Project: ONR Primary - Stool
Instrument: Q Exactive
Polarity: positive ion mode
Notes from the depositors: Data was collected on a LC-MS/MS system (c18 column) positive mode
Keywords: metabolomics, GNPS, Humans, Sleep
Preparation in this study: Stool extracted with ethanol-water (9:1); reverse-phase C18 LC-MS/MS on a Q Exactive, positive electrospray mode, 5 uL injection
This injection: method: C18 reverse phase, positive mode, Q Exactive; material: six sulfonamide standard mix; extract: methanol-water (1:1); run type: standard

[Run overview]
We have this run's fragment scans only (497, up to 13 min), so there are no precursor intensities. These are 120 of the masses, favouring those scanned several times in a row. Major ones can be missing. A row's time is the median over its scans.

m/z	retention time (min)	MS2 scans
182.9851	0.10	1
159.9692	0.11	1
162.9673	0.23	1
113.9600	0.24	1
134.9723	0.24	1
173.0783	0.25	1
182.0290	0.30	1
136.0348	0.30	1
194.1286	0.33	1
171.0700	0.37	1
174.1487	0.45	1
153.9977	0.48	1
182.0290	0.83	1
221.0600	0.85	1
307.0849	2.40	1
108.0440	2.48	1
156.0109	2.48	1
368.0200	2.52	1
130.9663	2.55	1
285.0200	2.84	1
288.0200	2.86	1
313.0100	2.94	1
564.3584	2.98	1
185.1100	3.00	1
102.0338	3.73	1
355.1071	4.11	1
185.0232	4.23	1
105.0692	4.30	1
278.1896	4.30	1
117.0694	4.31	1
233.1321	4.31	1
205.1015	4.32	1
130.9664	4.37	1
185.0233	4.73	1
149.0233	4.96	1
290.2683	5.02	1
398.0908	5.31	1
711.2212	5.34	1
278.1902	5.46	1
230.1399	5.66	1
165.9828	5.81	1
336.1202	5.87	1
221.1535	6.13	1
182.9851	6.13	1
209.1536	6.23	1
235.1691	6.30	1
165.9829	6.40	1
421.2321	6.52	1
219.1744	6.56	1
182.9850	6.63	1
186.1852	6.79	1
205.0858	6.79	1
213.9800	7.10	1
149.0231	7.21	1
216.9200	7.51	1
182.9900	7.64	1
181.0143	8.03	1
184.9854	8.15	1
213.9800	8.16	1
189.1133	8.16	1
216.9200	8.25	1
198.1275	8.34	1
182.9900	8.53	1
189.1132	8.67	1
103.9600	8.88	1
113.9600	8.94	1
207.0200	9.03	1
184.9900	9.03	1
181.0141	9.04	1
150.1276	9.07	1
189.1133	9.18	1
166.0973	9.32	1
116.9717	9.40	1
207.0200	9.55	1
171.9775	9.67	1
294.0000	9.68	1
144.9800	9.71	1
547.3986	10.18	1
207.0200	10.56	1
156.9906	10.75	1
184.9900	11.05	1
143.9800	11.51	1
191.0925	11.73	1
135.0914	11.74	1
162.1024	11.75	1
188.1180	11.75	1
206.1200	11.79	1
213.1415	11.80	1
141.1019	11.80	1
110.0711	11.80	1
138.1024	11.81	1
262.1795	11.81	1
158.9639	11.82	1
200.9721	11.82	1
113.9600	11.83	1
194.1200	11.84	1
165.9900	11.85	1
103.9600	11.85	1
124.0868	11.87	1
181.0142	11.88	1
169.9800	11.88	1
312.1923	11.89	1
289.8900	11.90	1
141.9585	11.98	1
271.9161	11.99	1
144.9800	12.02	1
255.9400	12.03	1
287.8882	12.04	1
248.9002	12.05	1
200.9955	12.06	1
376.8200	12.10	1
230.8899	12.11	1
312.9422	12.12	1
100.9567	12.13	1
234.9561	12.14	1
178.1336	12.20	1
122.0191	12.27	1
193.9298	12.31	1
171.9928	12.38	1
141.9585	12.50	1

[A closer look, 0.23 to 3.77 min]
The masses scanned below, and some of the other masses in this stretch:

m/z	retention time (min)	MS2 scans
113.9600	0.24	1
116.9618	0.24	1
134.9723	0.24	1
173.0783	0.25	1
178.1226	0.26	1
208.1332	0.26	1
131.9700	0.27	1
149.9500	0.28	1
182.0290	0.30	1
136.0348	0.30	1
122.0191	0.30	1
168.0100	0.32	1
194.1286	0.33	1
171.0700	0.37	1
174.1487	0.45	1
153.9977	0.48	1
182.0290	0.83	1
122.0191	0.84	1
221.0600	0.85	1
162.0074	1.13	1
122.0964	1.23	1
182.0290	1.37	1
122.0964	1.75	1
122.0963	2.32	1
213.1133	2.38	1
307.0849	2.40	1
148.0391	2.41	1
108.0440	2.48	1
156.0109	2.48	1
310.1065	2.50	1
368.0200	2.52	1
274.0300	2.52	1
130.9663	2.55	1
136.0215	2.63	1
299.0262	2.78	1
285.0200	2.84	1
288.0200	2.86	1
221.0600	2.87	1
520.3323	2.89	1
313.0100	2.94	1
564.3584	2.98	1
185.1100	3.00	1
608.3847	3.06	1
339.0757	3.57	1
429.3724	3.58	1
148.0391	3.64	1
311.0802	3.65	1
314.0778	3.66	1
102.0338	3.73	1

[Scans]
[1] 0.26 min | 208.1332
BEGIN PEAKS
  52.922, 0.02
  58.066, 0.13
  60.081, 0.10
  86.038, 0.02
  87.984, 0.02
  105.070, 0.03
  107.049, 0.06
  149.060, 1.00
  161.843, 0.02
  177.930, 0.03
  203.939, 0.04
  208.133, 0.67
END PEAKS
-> Composition C12H18NO2+; not identified further.
Peak assignments: 58.066: C3H8N+ (loss of C9H10O2); 60.081: C3H10N+ (loss of C9H8O2); 107.049: C7H7O+ (loss of C5H11NO); 149.060: C9H9O2+ (loss of C3H9N); 208.133: precursor

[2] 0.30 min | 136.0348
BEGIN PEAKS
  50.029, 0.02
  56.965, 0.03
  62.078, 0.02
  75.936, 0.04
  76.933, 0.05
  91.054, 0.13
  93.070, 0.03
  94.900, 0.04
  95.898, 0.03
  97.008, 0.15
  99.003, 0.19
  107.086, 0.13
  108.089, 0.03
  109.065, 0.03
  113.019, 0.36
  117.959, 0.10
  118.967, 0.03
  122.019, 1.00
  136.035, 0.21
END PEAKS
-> Unassigned.

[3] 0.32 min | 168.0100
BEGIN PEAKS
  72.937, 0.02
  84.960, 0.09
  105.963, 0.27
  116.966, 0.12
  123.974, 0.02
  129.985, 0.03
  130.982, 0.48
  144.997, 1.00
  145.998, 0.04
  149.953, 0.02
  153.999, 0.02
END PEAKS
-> Reads as inorganic or metal-containing ion.

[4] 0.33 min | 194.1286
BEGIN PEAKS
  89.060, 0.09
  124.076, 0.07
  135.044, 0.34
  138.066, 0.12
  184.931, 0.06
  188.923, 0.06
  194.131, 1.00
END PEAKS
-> Precursor loses C4H8 to 138.066.

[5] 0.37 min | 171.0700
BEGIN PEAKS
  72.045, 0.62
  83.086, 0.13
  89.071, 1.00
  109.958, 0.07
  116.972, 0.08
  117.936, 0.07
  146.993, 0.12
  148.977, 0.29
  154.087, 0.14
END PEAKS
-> No confident match or formula.

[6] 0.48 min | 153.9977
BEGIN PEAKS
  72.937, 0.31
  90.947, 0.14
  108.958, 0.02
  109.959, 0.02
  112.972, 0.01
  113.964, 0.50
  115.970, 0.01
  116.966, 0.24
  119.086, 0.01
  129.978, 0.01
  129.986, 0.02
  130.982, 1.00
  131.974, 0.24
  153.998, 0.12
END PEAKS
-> Reads as inorganic or metal-containing ion.

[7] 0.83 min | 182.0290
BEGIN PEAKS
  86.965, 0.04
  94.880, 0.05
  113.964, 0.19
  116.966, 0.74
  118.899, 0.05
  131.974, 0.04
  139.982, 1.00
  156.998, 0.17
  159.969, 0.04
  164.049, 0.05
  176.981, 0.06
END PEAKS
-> Reads as inorganic or metal-containing ion.

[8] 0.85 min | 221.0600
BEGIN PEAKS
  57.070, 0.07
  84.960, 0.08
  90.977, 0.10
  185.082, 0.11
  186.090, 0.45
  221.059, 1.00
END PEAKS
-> Likely formula C10H9ClN4 ([M+H]+, ion C10H10ClN4+).
Peak assignments: 185.082: C10H9N4+ (loss of HCl); 186.090: C10H10N4+•; 221.059: precursor

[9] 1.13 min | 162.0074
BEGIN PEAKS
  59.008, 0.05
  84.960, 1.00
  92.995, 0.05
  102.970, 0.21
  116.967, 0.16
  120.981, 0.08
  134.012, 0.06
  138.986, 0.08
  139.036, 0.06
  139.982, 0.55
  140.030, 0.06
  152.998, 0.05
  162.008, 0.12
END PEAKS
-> Reads as inorganic or metal-containing ion.

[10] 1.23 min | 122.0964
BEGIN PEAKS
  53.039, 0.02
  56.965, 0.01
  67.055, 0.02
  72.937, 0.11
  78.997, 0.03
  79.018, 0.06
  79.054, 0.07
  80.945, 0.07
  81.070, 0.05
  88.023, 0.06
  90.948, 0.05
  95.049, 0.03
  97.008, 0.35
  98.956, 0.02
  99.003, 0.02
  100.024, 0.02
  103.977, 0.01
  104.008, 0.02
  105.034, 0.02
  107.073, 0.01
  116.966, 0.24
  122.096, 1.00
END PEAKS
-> Best ion formula, uncertain: C8H12N+. The call may need more than this one scan.

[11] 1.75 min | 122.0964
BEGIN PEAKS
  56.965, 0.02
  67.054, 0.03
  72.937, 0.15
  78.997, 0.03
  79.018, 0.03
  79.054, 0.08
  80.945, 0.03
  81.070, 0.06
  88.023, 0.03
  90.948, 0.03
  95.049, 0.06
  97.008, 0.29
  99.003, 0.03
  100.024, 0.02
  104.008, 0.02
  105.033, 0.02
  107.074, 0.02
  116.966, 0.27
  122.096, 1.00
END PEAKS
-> Composition C8H12N+; not identified further. Another ion of the same compound would help confirm this.

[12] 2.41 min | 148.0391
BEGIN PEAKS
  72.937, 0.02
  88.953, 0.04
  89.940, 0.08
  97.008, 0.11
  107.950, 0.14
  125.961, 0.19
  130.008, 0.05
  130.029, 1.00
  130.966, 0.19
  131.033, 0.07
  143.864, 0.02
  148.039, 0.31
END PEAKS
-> Likely formula C8H5NO2 ([M+H]+, ion C8H6NO2+).
Ranked candidates: Phthalimide, O=C1N=C(O)c2ccccc21 as [M+H]+, p=35%; Isatin, O=C1C(O)=Nc2ccccc21 as [M+H]+, p=9%; Phthalamic acid, NC(=O)c1ccccc1C(=O)O as [M+H-H2O]+, p=7%; not listed, p=49%

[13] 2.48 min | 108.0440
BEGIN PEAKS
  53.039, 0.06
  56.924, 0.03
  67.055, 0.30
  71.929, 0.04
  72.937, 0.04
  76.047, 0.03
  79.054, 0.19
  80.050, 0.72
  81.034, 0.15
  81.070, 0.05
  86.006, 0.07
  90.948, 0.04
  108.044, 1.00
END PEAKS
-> Composition C6H6NO+; not identified further.
Peak assignments: 53.039: C4H5+ (loss of C2HNO); 80.050: C5H6N+ (loss of CO); 81.034: C5H5O+ (loss of HCN); 108.044: precursor

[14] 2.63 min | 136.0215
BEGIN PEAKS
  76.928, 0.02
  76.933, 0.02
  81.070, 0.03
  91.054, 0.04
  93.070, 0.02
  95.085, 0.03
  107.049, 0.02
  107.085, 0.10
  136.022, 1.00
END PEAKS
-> Not annotated.

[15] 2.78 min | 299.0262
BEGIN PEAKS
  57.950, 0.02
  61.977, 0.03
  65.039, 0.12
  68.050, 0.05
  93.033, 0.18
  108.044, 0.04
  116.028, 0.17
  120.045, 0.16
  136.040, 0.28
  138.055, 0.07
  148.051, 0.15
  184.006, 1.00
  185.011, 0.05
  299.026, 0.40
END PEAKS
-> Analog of sulfamethizole (Cc1nnc(NS(=O)(=O)c2ccc(N)cc2)s1); mass difference +27.9949, +CO. Ion C10H11N4O3S2+, neutral C10H10N4O3S2. The scaffold is a hypothesis.
Peak assignments: 65.039: C5H5+; 68.050: C4H6N+; 93.033: C6H5O+; 108.044: C6H6NO+ (loss of C4H5N3O2S2); 116.028: C3H6N3S+ (loss of C7H5NO3S); 120.045: C7H6NO+ (loss of C3H5N3O2S2); 136.040: C7H6NO2+ (loss of C3H5N3OS2); 138.055: C7H8NO2+ (loss of C3H3N3OS2); 148.051: C7H6N3O+ (loss of C3H5NO2S2); 184.006: C7H6NO3S+ (loss of C3H5N3S); 299.026: precursor

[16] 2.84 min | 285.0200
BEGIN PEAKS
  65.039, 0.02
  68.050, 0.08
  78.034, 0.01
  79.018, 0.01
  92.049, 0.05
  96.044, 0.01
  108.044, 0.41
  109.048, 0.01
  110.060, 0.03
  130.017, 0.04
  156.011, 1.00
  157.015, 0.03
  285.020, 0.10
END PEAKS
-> [M+H]+ of Sulfachloropyridazine (C10H9ClN4O2S); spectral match. Nc1ccc(S(=O)(=O)Nc2ccc(Cl)nn2)cc1 Ambiguous: Sulfaclozine (Nc1ccc(S(=O)(=O)Nc2cncc(Cl)n2)cc1) fits too.
Peak assignments: 65.039: C5H5+; 68.050: C4H6N+; 78.034: C5H4N+; 79.018: C5H3O+; 92.049: C6H6N+ (loss of C4H4ClN3O2S); 96.044: C5H6NO+ (loss of C5H4ClN3OS); 108.044: C6H6NO+ (loss of C4H4ClN3OS); 110.060: C6H8NO+ (loss of C4H2ClN3OS); 130.017: C4H5ClN3+ (loss of C6H5NO2S); 156.011: C6H6NO2S+ (loss of C4H4ClN3); 285.020: precursor

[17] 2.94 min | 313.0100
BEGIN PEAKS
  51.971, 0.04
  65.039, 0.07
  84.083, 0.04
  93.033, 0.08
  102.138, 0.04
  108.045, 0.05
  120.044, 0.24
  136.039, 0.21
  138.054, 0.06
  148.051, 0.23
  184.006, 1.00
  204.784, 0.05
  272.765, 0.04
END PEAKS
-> Not annotated.

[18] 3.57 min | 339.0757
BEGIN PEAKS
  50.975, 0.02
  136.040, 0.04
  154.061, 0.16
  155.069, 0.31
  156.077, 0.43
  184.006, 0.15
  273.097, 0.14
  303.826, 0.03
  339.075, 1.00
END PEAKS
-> Likely formula C13H14N4O5S ([M+H]+, ion C13H15N4O5S+). Class: Benzene and substituted derivatives.
Peak assignments: 136.040: C7H6NO2+; 154.061: C6H8N3O2+ (loss of C7H7NO3S); 155.069: C6H9N3O2+•; 156.077: C6H10N3O2+ (loss of C7H5NO3S); 184.006: C7H6NO3S+ (loss of C6H9N3O2); 273.097: C13H13N4O3+ (loss of H2O2S); 339.075: precursor
Ranked candidates for C13H14N4O5S [M+H]+: COc1cc(NS(=O)(=O)c2ccc(NC=O)cc2)nc(OC)n1, p=48%; COc1cc(OC)nc(NS(=O)(=O)c2ccc(NC=O)cc2)n1 (in silico), p=7%; not listed, p=45%

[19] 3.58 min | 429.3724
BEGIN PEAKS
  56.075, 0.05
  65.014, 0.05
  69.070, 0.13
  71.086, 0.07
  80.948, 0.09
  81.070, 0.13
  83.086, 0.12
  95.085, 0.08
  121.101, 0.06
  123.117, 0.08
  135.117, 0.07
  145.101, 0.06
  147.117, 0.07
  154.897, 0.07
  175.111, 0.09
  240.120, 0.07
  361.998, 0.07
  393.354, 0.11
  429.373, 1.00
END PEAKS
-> Best ion formula, uncertain: C29H49O2+.
Peak assignments: 69.070: C5H9+; 71.086: C5H11+; 81.070: C6H9+; 83.086: C6H11+; 95.085: C7H11+; 121.101: C9H13+; 123.117: C9H15+; 135.117: C10H15+; 145.101: C11H13+; 147.117: C11H15+; 175.111: C12H15O+; 429.373: precursor

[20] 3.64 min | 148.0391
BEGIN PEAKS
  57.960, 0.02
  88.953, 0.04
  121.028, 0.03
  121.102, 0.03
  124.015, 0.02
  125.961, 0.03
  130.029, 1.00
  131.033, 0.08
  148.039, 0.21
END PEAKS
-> Likely formula C8H5NO2 ([M+H]+, ion C8H6NO2+).
Ranked candidates for C8H5NO2 [M+H]+: Phthalimide, O=C1N=C(O)c2ccccc21, p=13%; Isatin, O=C1C(O)=Nc2ccccc21, p=5%; 3-imino-2-benzofuran-1-one, N=C1OC(=O)c2ccccc21, p=4%; not listed, p=78%

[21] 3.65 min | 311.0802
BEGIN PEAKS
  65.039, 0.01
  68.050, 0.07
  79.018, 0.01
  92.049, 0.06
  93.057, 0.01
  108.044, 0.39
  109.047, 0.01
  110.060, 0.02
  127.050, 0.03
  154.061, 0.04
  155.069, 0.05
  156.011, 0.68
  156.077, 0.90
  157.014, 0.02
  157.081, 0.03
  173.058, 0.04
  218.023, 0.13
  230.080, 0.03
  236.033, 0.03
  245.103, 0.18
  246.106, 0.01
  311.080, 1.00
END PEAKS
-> C12H14N4O4S, seen as [M+H]+. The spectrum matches Sulfadimethoxine, S(=O)(=O)(Nc1cc(OC)nc(OC)n1)c1ccc(N)cc1 (MSI level 2). The isomer Sulfadoxine (COc1ncnc(NS(=O)(=O)c2ccc(N)cc2)c1OC) fits about as well. Class: Benzenoids > Benzene and substituted derivatives.
Peak assignments: 65.039: C5H5+; 92.049: C6H6N+; 108.044: C6H6NO+; 110.060: C6H8NO+; 127.050: C5H7N2O2+ (loss of C7H8N2O2S); 154.061: C6H8N3O2+ (loss of C6H7NO2S); 156.011: C6H6NO2S+ (loss of C6H9N3O2); 156.077: C6H10N3O2+ (loss of C6H5NO2S); 218.023: C6H8N3O4S+ (loss of C6H7N); 245.103: C12H13N4O2+ (loss of H2O2S); 311.080: precursor

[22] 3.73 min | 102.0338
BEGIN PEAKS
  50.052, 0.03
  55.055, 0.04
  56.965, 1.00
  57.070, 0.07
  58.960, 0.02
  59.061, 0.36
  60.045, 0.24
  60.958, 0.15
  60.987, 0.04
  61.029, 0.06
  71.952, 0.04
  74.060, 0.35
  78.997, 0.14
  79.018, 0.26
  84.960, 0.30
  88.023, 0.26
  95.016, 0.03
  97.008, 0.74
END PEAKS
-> Not annotated.

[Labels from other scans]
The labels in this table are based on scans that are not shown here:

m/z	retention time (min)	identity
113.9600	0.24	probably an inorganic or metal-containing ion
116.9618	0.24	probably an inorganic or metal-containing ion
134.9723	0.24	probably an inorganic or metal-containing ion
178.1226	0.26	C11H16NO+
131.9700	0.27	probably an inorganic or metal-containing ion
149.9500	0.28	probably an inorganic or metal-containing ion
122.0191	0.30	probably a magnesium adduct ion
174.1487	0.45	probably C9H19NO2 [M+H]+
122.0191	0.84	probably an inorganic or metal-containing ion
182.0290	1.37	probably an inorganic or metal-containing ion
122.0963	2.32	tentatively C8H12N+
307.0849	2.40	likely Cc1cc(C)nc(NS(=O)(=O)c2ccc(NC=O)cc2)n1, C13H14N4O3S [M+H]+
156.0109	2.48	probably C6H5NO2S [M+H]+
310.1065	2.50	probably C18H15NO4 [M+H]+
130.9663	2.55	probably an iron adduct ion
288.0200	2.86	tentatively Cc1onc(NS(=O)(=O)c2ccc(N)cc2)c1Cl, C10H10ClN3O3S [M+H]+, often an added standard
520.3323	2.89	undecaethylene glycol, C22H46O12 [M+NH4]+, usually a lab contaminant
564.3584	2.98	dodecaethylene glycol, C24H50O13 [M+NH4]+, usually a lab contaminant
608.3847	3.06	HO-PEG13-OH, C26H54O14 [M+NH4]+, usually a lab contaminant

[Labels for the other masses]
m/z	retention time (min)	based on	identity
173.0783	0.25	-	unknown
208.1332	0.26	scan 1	C12H18NO2+
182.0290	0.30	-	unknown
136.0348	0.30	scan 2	unknown
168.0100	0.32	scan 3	probably an inorganic or metal-containing ion
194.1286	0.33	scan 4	unknown
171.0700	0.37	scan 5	unknown
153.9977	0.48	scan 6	probably an inorganic or metal-containing ion
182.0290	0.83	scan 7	probably an inorganic or metal-containing ion
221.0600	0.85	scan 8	probably C10H9ClN4 [M+H]+
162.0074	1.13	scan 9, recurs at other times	probably an inorganic or metal-containing ion (perhaps background, or a peak's tail)
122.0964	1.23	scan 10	tentatively C8H12N+
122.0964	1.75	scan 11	probably C8H12N+
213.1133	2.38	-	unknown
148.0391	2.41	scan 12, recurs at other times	probably C8H5NO2 [M+H]+ (perhaps background, or a peak's tail)
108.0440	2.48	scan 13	C6H6NO+
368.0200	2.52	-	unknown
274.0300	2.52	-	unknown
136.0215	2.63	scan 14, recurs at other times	unknown (perhaps background, or a peak's tail)
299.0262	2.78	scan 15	C10H11N4O3S2+
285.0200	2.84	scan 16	putatively Sulfachloropyridazine or an isomer, C10H9ClN4O2S [M+H]+, often an added standard
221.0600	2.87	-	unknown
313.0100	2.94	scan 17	unknown
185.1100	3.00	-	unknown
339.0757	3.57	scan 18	probably C13H14N4O5S [M+H]+
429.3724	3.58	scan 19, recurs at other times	tentatively C29H49O2+ (perhaps background, or a peak's tail)
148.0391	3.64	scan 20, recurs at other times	probably C8H5NO2 [M+H]+ (perhaps background, or a peak's tail)
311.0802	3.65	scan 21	putatively Sulfadimethoxine or an isomer, C12H14N4O4S [M+H]+, often an added standard
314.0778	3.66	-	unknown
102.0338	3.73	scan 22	unknown